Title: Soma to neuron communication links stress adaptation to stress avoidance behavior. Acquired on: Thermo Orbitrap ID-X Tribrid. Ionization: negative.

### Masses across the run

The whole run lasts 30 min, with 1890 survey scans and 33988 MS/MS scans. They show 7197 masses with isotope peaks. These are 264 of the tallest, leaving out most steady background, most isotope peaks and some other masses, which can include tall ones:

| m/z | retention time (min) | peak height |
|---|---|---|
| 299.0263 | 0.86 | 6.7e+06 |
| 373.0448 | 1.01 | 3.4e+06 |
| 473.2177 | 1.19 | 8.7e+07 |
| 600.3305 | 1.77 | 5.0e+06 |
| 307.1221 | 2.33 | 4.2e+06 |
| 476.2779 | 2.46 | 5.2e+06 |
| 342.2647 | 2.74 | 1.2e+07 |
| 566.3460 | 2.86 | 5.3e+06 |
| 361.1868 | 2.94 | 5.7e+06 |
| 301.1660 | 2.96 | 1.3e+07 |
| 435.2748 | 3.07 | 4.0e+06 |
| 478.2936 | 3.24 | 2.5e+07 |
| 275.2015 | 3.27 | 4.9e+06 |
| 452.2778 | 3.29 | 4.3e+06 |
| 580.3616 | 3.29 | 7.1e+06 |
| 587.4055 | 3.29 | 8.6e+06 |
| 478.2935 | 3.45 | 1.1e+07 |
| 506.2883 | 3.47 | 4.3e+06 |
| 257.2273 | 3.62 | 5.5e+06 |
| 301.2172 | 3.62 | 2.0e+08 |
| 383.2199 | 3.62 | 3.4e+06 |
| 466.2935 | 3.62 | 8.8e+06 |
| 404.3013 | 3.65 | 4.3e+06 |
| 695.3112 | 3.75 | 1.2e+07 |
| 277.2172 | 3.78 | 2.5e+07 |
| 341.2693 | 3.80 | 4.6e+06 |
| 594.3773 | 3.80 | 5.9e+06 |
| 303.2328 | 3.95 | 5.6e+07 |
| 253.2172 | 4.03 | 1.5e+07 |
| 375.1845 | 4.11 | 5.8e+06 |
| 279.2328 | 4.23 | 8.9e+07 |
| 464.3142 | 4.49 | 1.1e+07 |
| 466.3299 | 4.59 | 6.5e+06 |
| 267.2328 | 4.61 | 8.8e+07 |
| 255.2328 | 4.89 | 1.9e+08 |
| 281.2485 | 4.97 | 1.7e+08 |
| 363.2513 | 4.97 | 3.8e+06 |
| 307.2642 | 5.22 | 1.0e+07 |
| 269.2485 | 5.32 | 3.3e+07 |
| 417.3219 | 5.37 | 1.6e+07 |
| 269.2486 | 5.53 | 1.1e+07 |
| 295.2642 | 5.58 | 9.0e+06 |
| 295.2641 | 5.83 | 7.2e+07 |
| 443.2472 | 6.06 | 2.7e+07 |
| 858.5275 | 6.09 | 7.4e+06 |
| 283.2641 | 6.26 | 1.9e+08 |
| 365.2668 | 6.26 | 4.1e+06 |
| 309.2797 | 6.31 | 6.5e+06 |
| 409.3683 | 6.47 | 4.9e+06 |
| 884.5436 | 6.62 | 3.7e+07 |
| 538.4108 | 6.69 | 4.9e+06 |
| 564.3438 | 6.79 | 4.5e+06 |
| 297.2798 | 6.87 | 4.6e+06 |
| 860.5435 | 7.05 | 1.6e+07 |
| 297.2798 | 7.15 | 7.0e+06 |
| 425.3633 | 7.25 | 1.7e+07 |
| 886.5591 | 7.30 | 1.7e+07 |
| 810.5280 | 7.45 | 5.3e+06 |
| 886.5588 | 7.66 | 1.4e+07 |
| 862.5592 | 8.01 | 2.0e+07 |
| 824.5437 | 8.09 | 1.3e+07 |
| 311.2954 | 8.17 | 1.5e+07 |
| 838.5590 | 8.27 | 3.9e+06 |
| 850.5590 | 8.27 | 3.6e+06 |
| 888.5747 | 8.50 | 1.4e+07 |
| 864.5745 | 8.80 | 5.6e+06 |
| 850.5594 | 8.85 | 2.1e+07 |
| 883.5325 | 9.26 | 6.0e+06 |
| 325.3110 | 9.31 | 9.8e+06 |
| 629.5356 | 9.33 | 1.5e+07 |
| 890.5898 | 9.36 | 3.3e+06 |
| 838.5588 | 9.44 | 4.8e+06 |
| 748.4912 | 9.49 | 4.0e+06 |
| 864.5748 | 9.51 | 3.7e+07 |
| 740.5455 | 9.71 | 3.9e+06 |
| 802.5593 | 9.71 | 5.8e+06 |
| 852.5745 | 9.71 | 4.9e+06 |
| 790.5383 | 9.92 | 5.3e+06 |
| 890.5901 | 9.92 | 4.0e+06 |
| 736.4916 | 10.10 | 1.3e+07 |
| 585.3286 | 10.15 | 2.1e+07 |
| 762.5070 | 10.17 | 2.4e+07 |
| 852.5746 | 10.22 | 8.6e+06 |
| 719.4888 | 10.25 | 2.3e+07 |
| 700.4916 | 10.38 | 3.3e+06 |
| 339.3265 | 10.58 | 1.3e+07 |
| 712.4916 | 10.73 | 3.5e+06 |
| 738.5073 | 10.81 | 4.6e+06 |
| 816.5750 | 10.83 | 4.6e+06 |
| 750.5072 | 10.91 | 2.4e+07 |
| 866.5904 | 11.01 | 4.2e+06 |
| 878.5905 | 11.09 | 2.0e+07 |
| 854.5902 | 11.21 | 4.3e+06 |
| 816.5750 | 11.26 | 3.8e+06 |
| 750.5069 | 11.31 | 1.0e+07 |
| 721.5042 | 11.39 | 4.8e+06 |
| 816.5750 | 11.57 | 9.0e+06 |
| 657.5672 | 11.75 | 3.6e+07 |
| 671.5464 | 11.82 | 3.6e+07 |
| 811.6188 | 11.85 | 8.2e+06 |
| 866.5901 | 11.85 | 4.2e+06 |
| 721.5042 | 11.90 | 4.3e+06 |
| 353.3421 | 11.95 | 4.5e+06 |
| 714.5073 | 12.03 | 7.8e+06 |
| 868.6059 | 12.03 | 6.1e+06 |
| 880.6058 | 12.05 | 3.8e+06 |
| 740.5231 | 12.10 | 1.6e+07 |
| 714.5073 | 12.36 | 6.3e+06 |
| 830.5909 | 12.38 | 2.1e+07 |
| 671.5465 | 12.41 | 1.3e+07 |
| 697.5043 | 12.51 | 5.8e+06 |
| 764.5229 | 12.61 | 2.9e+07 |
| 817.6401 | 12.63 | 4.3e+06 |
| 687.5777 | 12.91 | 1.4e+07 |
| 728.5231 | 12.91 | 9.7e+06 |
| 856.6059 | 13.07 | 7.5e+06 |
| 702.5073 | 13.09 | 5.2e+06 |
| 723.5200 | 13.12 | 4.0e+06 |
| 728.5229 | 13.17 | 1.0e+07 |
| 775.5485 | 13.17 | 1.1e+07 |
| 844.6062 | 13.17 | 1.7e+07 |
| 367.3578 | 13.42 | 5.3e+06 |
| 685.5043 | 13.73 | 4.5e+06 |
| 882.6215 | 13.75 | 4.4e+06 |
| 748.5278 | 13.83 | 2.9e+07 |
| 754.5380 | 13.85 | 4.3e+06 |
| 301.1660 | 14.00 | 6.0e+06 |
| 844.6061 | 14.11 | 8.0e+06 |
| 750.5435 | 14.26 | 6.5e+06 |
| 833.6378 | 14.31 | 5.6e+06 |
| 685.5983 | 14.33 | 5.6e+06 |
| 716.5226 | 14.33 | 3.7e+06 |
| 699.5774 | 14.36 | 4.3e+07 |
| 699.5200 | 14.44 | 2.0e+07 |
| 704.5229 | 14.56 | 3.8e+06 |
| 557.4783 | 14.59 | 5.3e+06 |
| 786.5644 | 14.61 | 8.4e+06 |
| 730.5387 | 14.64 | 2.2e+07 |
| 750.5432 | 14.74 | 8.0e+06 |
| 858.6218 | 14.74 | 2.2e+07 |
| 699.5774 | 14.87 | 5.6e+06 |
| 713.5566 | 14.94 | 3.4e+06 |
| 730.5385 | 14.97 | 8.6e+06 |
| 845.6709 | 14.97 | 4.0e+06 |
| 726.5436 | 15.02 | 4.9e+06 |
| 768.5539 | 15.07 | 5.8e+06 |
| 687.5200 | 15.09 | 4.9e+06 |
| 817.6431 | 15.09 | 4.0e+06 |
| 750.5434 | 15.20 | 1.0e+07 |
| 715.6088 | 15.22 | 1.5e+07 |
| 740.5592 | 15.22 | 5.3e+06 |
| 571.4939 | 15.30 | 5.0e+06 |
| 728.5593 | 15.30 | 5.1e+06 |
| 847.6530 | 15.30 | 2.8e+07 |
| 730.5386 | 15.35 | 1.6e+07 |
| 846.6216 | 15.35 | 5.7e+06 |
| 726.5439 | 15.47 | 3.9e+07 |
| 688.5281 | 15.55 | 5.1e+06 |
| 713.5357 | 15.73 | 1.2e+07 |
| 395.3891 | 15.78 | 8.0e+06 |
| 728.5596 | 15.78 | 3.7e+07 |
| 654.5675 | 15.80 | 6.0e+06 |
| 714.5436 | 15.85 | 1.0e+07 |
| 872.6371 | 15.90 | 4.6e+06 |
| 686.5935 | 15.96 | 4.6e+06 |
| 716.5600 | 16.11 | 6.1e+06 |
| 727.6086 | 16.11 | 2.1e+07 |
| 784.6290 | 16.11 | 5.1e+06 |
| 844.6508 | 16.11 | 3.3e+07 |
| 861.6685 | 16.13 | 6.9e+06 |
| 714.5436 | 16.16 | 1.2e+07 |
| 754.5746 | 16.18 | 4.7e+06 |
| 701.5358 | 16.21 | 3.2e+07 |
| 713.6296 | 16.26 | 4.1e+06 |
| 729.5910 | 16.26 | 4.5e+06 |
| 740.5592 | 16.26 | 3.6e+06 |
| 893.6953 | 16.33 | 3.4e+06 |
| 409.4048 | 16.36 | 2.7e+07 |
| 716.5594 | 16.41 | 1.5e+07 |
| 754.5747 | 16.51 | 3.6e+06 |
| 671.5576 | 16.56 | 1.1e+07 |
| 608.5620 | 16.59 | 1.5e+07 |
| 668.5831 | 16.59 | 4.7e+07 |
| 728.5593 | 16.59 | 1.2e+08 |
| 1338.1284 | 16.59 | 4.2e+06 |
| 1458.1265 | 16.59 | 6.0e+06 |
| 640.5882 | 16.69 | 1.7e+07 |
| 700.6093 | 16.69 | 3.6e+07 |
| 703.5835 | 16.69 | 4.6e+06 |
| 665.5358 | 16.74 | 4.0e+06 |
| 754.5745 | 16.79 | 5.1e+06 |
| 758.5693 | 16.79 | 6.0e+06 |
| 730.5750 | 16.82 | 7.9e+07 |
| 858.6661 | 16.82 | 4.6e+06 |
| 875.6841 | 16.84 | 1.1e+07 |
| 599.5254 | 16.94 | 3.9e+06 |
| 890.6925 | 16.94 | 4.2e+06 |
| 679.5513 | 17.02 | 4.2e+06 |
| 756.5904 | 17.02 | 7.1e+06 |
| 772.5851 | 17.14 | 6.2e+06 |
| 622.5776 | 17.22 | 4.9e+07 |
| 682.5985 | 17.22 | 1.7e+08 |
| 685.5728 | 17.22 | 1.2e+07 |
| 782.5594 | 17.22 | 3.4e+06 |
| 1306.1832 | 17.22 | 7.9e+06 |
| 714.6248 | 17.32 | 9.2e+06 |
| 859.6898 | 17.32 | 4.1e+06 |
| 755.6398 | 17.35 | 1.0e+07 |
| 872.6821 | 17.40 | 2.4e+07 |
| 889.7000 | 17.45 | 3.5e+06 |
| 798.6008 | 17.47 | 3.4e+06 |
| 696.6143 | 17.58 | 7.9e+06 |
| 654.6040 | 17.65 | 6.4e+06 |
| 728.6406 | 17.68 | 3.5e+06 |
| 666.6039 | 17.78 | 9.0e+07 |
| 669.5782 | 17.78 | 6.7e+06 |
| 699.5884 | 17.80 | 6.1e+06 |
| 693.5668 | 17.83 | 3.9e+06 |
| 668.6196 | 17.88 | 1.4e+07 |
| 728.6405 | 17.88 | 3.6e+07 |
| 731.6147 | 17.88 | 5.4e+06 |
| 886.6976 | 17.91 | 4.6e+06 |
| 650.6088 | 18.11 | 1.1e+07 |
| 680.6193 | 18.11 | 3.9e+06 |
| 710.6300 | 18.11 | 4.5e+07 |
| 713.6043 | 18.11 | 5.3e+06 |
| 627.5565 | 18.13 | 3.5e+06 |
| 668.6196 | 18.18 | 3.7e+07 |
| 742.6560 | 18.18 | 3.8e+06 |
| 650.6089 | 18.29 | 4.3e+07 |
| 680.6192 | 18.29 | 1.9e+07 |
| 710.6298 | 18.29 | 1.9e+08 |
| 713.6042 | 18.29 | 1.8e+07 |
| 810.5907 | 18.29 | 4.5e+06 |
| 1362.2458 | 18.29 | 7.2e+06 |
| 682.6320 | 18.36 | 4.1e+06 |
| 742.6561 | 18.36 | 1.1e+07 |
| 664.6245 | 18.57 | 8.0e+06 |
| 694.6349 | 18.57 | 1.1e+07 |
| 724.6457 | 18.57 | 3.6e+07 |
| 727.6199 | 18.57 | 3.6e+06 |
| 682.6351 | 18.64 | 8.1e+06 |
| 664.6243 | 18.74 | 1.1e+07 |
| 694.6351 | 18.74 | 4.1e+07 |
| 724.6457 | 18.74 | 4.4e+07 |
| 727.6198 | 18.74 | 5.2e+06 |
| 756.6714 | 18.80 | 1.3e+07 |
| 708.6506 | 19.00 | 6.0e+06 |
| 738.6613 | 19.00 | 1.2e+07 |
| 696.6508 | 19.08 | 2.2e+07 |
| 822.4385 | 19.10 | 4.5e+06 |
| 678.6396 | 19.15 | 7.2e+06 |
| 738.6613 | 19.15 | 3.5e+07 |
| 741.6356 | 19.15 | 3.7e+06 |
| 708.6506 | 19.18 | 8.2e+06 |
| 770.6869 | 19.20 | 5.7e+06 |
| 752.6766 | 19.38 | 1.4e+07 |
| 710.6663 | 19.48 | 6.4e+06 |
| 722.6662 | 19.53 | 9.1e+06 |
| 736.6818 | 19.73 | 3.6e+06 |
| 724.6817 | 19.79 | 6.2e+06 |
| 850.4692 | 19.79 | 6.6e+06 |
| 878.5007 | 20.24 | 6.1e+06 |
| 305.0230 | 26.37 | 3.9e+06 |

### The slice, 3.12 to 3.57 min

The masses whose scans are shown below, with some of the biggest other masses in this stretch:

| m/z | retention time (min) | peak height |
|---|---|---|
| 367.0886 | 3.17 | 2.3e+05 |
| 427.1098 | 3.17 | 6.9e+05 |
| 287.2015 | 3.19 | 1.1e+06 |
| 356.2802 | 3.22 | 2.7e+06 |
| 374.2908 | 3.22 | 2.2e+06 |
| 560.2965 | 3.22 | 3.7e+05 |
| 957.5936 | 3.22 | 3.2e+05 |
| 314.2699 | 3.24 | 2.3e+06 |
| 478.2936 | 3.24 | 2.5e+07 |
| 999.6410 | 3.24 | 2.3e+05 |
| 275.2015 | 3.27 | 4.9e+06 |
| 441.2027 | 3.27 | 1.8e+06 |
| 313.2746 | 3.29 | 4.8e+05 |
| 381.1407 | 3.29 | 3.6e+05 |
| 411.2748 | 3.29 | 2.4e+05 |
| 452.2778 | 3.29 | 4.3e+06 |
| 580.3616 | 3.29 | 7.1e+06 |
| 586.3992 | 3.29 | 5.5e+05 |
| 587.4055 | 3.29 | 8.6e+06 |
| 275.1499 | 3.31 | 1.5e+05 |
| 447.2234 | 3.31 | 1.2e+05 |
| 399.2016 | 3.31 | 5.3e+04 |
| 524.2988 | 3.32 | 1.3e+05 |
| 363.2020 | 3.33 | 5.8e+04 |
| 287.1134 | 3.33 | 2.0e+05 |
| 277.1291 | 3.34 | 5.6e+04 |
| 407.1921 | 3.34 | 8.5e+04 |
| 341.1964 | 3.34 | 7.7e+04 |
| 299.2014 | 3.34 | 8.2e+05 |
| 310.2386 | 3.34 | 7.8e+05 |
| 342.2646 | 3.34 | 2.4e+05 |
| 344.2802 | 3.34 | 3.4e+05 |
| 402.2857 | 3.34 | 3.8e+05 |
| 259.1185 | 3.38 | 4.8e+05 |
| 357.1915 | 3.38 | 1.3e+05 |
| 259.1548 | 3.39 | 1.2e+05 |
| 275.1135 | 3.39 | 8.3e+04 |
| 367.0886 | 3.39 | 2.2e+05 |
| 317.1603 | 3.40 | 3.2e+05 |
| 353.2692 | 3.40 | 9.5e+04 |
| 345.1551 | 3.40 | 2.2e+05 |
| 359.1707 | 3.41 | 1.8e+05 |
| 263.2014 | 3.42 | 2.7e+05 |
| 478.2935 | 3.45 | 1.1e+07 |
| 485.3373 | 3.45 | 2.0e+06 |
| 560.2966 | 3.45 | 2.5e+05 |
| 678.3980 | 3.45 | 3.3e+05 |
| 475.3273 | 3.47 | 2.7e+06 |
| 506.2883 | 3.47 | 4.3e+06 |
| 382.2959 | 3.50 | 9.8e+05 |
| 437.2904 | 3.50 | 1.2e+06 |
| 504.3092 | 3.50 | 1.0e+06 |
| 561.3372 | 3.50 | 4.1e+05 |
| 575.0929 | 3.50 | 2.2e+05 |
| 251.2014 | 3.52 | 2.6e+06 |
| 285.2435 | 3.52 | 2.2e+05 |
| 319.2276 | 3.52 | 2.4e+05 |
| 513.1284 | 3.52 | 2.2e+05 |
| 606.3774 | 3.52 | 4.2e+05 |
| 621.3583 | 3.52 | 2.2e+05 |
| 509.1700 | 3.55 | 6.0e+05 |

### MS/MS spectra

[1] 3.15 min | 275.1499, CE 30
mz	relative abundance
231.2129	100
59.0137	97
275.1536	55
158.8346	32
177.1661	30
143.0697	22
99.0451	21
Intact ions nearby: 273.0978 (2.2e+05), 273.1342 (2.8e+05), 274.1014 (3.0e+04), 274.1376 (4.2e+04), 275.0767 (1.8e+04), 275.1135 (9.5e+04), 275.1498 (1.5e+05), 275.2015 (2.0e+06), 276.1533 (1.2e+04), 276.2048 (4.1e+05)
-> Ion formula probably C13H23O6-. This scan alone may not settle the call. The spectrum may be mixed.

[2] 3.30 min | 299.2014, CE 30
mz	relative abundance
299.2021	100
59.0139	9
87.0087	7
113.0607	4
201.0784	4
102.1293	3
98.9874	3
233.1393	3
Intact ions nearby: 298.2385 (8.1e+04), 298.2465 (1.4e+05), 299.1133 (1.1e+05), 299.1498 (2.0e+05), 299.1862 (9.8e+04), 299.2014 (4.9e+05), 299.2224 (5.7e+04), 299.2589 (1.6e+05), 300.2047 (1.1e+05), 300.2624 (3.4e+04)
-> Ion formula probably C20H27O2-. The spectrum may be mixed.

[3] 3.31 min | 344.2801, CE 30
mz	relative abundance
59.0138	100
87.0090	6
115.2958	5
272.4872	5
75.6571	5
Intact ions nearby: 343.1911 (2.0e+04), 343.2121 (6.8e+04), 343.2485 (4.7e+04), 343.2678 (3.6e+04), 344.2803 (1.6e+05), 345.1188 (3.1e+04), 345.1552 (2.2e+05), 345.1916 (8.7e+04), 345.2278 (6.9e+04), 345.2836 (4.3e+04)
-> The ion is C19H38NO4-.
Peak assignments:
m/z 59.0138 C2H3O2-
m/z 87.0090 C3H3O3-

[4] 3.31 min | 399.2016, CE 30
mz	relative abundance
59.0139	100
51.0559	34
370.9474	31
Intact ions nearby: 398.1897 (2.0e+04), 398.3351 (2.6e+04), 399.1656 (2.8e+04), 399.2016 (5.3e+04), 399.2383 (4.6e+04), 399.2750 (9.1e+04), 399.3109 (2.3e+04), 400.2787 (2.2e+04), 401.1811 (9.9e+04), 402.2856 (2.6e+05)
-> Ion formula probably C20H31O8-. The spectrum may be mixed.
Peak assignments:
m/z 59.0139 C2H3O2-

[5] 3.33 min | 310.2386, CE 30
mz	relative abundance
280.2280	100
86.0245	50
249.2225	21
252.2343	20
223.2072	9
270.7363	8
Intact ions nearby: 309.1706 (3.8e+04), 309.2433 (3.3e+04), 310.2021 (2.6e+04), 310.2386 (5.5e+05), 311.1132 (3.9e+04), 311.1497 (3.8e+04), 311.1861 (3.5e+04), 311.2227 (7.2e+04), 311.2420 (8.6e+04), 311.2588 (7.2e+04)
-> The ion is C18H32NO3-.
Peak assignments:
m/z 86.0245 C3H4NO2-
m/z 223.2072 C15H27O- (loss of C3H5NO2)
m/z 249.2225 C17H29O- (loss of CH3NO2)
m/z 280.2280 C17H30NO2- (loss of CH2O)

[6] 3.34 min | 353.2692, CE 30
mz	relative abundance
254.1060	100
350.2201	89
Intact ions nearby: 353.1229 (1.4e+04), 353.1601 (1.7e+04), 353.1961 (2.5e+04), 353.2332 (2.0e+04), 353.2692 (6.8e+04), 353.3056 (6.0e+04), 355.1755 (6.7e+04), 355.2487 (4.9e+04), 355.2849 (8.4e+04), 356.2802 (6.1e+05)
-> The ion is C21H37O4-. This scan alone may not settle the call. The spectrum may be mixed.

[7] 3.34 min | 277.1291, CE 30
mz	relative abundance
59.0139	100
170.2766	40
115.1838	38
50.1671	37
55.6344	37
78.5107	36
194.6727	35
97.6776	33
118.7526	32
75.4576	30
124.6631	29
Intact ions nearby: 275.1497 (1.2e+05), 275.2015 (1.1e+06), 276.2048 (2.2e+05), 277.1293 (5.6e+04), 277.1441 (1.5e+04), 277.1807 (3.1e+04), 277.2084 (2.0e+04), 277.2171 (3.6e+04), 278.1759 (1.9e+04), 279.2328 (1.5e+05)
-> The ion is C12H21O7-. This scan alone may not settle the call. Some main peaks are unassigned, so the spectrum may be mixed. The spectrum may be mixed.

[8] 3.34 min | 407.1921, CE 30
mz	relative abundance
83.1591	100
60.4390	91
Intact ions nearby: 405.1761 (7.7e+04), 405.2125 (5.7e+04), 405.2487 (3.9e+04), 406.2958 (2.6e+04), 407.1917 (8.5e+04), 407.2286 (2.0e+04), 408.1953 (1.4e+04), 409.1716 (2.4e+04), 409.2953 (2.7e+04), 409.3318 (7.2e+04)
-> The ion is C18H31O10-. This scan alone may not settle the call. Some main peaks are unassigned, so the spectrum may be mixed.

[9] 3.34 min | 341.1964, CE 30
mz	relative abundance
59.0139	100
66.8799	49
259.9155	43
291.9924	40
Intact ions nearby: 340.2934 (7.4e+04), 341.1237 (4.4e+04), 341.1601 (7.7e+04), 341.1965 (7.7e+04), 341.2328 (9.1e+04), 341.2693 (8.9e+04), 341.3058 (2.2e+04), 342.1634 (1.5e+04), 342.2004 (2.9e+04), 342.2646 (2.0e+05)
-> Ion formula probably C18H29O6-. The spectrum may be mixed.

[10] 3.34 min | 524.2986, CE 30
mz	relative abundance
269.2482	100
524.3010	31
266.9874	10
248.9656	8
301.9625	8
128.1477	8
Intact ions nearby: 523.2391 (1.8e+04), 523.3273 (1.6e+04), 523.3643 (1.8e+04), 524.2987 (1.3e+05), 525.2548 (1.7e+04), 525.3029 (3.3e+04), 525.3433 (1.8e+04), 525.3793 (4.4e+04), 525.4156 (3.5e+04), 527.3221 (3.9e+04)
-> The ion is C24H47NO9P-. Class: Glycerophospholipids. This ion alone may not settle the call.
Peak assignments:
m/z 269.2482 C17H33O2-
m/z 524.3010 C24H47NO9P- precursor

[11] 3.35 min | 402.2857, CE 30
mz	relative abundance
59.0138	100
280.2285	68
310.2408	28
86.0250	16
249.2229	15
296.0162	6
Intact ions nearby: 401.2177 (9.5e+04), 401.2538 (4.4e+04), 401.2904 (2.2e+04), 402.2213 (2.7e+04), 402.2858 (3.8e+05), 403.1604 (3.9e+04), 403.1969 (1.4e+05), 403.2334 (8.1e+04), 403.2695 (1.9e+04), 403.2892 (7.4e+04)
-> The ion is C21H40NO6-. This scan alone may not settle the call.
Peak assignments:
m/z 59.0138 C2H3O2-
m/z 86.0250 C3H4NO2-
m/z 249.2229 C17H29O-
m/z 280.2285 C17H30NO2-

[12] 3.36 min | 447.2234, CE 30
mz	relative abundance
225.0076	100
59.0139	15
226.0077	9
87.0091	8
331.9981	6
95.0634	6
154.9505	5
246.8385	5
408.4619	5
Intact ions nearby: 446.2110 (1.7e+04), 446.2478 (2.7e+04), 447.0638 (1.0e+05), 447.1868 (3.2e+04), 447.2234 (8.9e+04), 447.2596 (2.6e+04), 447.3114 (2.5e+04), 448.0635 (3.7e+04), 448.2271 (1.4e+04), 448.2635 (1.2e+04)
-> Ion formula probably C21H35O10-. This scan alone may not settle the call. Some main peaks are unassigned, so the spectrum may be mixed. The spectrum may be mixed.

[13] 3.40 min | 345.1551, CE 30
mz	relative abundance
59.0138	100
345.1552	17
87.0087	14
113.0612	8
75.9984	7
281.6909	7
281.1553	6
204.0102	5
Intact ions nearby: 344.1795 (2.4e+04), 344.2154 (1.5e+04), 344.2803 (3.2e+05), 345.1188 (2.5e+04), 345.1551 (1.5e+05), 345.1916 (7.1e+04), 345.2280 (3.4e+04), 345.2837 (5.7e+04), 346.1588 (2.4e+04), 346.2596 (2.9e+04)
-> The ion is C16H25O8-.
Peak assignments:
m/z 59.0138 C2H3O2-
m/z 87.0087 C3H3O3-
m/z 113.0612 C6H9O2-
m/z 345.1552 C16H25O8- precursor

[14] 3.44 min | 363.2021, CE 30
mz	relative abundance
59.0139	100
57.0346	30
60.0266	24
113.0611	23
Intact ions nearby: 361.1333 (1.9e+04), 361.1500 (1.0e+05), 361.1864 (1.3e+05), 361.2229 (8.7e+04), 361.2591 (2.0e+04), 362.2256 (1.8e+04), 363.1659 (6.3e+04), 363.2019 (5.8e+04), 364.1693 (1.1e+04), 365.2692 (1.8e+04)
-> The ion is C17H31O8-.
Peak assignments:
m/z 57.0346 C3H5O-
m/z 59.0139 C2H3O2-
m/z 113.0611 C6H9O2-

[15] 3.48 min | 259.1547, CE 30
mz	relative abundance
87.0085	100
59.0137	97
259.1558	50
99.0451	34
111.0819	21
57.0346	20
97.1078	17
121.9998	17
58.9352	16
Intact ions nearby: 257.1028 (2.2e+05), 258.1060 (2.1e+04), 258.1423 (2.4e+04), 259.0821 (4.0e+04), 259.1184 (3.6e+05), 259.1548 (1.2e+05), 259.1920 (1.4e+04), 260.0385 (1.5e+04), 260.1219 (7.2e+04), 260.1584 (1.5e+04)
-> The ion is C13H23O5-.
Peak assignments:
m/z 57.0346 C3H5O-
m/z 59.0137 C2H3O2-
m/z 87.0085 C3H3O3-
m/z 99.0451 C5H7O2-
m/z 111.0819 C7H11O-
m/z 259.1558 C13H23O5- precursor

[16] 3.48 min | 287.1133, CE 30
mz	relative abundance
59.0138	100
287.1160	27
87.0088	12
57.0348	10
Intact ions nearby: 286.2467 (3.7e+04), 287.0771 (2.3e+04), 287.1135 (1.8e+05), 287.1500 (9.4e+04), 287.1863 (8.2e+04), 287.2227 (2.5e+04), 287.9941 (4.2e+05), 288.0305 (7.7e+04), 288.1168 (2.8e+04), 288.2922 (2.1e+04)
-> The ion is C13H19O7-.
Peak assignments:
m/z 57.0348 C3H5O-
m/z 59.0138 C2H3O2-
m/z 87.0088 C3H3O3-
m/z 287.1160 C13H19O7- precursor

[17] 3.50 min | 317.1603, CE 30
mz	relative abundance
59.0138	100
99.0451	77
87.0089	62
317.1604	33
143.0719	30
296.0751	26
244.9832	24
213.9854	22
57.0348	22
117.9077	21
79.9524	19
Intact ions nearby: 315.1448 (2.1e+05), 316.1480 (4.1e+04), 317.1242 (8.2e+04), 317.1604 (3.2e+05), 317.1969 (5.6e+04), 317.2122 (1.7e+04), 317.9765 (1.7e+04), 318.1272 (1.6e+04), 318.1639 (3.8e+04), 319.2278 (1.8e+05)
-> The ion is C15H25O7-.
Peak assignments:
m/z 57.0348 C3H5O-
m/z 59.0138 C2H3O2-
m/z 87.0089 C3H3O3-
m/z 99.0451 C5H7O2-
m/z 143.0719 C7H11O3-
m/z 317.1604 C15H25O7- precursor

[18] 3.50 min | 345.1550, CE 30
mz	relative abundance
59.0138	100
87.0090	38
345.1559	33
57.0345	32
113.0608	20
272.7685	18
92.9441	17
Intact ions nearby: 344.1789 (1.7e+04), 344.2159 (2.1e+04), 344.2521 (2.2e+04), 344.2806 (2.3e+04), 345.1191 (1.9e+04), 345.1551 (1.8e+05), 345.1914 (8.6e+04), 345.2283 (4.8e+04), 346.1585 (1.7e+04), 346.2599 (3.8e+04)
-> The ion is C16H25O8-.
Peak assignments:
m/z 57.0345 C3H5O-
m/z 59.0138 C2H3O2-
m/z 87.0090 C3H3O3-
m/z 113.0608 C6H9O2-
m/z 345.1559 C16H25O8- precursor

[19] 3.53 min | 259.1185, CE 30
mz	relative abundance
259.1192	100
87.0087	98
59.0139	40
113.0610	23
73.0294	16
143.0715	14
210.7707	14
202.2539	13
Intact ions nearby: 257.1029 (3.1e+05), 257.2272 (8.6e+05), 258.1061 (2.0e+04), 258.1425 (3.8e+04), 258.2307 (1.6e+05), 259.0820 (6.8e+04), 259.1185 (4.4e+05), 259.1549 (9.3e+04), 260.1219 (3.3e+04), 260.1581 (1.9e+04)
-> The ion is C12H19O6-.
Peak assignments:
m/z 59.0139 C2H3O2-
m/z 73.0294 C3H5O2-
m/z 87.0087 C3H3O3-
m/z 113.0610 C6H9O2-
m/z 143.0715 C7H11O3-
m/z 259.1192 C12H19O6- precursor

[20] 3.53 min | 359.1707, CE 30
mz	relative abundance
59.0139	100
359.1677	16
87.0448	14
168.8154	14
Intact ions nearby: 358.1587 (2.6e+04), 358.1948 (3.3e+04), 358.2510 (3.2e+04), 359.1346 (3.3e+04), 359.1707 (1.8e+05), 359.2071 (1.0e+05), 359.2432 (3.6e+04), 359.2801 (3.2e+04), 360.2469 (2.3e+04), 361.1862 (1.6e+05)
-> The ion is C17H27O8-.
Peak assignments:
m/z 59.0139 C2H3O2-
m/z 87.0448 C4H7O2-
m/z 359.1677 C17H27O8- precursor

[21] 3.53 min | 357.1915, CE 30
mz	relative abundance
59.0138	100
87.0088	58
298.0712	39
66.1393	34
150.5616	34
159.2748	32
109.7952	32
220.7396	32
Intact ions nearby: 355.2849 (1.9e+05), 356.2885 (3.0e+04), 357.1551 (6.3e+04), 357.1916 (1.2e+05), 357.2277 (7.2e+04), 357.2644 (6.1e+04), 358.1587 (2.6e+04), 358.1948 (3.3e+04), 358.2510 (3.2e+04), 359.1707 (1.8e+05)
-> Ion formula probably C18H29O7-. Some main peaks are unassigned, so the spectrum may be mixed. The spectrum may be mixed.

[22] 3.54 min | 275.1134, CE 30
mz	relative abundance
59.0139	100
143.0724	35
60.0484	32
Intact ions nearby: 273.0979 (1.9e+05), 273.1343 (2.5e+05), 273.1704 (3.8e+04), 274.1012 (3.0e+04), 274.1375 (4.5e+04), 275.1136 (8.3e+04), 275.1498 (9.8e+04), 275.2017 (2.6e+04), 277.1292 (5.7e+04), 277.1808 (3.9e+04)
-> The ion is C12H19O7-.
Peak assignments:
m/z 59.0139 C2H3O2-

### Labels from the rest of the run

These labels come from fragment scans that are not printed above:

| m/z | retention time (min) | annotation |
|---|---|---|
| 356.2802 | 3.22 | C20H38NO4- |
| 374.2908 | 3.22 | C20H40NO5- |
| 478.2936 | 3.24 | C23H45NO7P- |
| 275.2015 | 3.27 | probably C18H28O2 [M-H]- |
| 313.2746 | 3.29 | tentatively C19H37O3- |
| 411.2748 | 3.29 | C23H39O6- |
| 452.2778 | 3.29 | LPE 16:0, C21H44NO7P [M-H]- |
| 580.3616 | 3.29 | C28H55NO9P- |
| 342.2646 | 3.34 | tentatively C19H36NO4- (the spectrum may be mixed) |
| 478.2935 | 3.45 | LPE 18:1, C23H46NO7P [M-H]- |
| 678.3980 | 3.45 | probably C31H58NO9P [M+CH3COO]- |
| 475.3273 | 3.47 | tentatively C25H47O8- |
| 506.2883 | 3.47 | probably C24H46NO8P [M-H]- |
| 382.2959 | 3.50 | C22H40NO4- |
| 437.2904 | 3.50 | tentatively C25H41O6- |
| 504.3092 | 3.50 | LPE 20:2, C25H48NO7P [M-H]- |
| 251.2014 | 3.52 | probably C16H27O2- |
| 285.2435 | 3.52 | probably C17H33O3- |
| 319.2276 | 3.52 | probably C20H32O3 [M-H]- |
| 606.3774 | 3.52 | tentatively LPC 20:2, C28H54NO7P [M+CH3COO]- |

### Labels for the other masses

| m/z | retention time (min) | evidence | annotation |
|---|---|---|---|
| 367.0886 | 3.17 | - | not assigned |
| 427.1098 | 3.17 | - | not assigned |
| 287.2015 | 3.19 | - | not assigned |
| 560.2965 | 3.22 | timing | probably [M-H+CH3COONa]- of the molecule that gives 478.2936 (C23H46NO7P) |
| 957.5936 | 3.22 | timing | probably [2M-H]- of the molecule that gives 478.2936 (C23H46NO7P) |
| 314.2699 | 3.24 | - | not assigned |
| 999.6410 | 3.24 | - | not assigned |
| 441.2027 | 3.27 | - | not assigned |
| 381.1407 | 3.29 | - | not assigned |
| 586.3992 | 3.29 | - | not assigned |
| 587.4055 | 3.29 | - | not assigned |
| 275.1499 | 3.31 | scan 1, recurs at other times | tentatively C13H23O6- (the spectrum may be mixed) (perhaps background, or a peak's tail) |
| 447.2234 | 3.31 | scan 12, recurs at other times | tentatively C21H35O10- (the spectrum may be mixed) (perhaps background, or a peak's tail) |
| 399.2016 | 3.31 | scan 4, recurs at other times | tentatively C20H31O8- (the spectrum may be mixed) (perhaps background, or a peak's tail) |
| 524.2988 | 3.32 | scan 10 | probably C24H47NO9P- |
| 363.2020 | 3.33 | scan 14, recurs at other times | C17H31O8- (perhaps background, or a peak's tail) |
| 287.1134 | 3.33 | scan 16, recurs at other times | C13H19O7- (perhaps background, or a peak's tail) |
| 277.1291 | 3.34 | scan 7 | probably C12H21O7- (the spectrum may be mixed) |
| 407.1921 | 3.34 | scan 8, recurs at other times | probably C18H31O10- (the spectrum may be mixed) (perhaps background, or a peak's tail) |
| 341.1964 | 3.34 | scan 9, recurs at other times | tentatively C18H29O6- (the spectrum may be mixed) (perhaps background, or a peak's tail) |
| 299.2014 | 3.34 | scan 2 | tentatively C20H27O2- (the spectrum may be mixed) |
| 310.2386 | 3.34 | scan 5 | C18H32NO3- |
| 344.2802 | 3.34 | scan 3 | C19H38NO4- |
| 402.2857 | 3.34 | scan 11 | probably C21H40NO6- |
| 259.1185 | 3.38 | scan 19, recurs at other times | C12H19O6- (perhaps background, or a peak's tail) |
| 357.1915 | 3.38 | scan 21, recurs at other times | tentatively C18H29O7- (the spectrum may be mixed) (perhaps background, or a peak's tail) |
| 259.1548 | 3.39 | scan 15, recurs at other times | C13H23O5- (perhaps background, or a peak's tail) |
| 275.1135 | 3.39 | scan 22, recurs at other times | C12H19O7- (perhaps background, or a peak's tail) |
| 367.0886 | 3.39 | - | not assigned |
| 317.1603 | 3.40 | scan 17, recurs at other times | C15H25O7- (perhaps background, or a peak's tail) |
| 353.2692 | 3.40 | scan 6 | probably C21H37O4- (the spectrum may be mixed) |
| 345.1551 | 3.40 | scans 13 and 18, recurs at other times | C16H25O8- (perhaps background, or a peak's tail) |
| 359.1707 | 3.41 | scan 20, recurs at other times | C17H27O8- (perhaps background, or a peak's tail) |
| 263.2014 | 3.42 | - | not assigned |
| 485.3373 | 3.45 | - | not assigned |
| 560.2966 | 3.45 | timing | probably [M-H+CH3COONa]- of the molecule that gives 478.2935 (LPE 18:1) |
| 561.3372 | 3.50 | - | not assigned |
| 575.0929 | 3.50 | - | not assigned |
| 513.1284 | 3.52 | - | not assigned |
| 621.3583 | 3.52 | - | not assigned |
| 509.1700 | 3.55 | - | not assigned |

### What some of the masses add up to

- At 3.24 min, 3 masses probably come from one molecule, C23H46NO7P: 478.2936 [M-H]-, 560.2965 [M-H+CH3COONa]- and 957.5936 [2M-H]-.
- At 3.45 min, 2 masses probably come from one molecule, LPE 18:1 (C23H46NO7P): 478.2935 [M-H]- and 560.2966 [M-H+CH3COONa]-.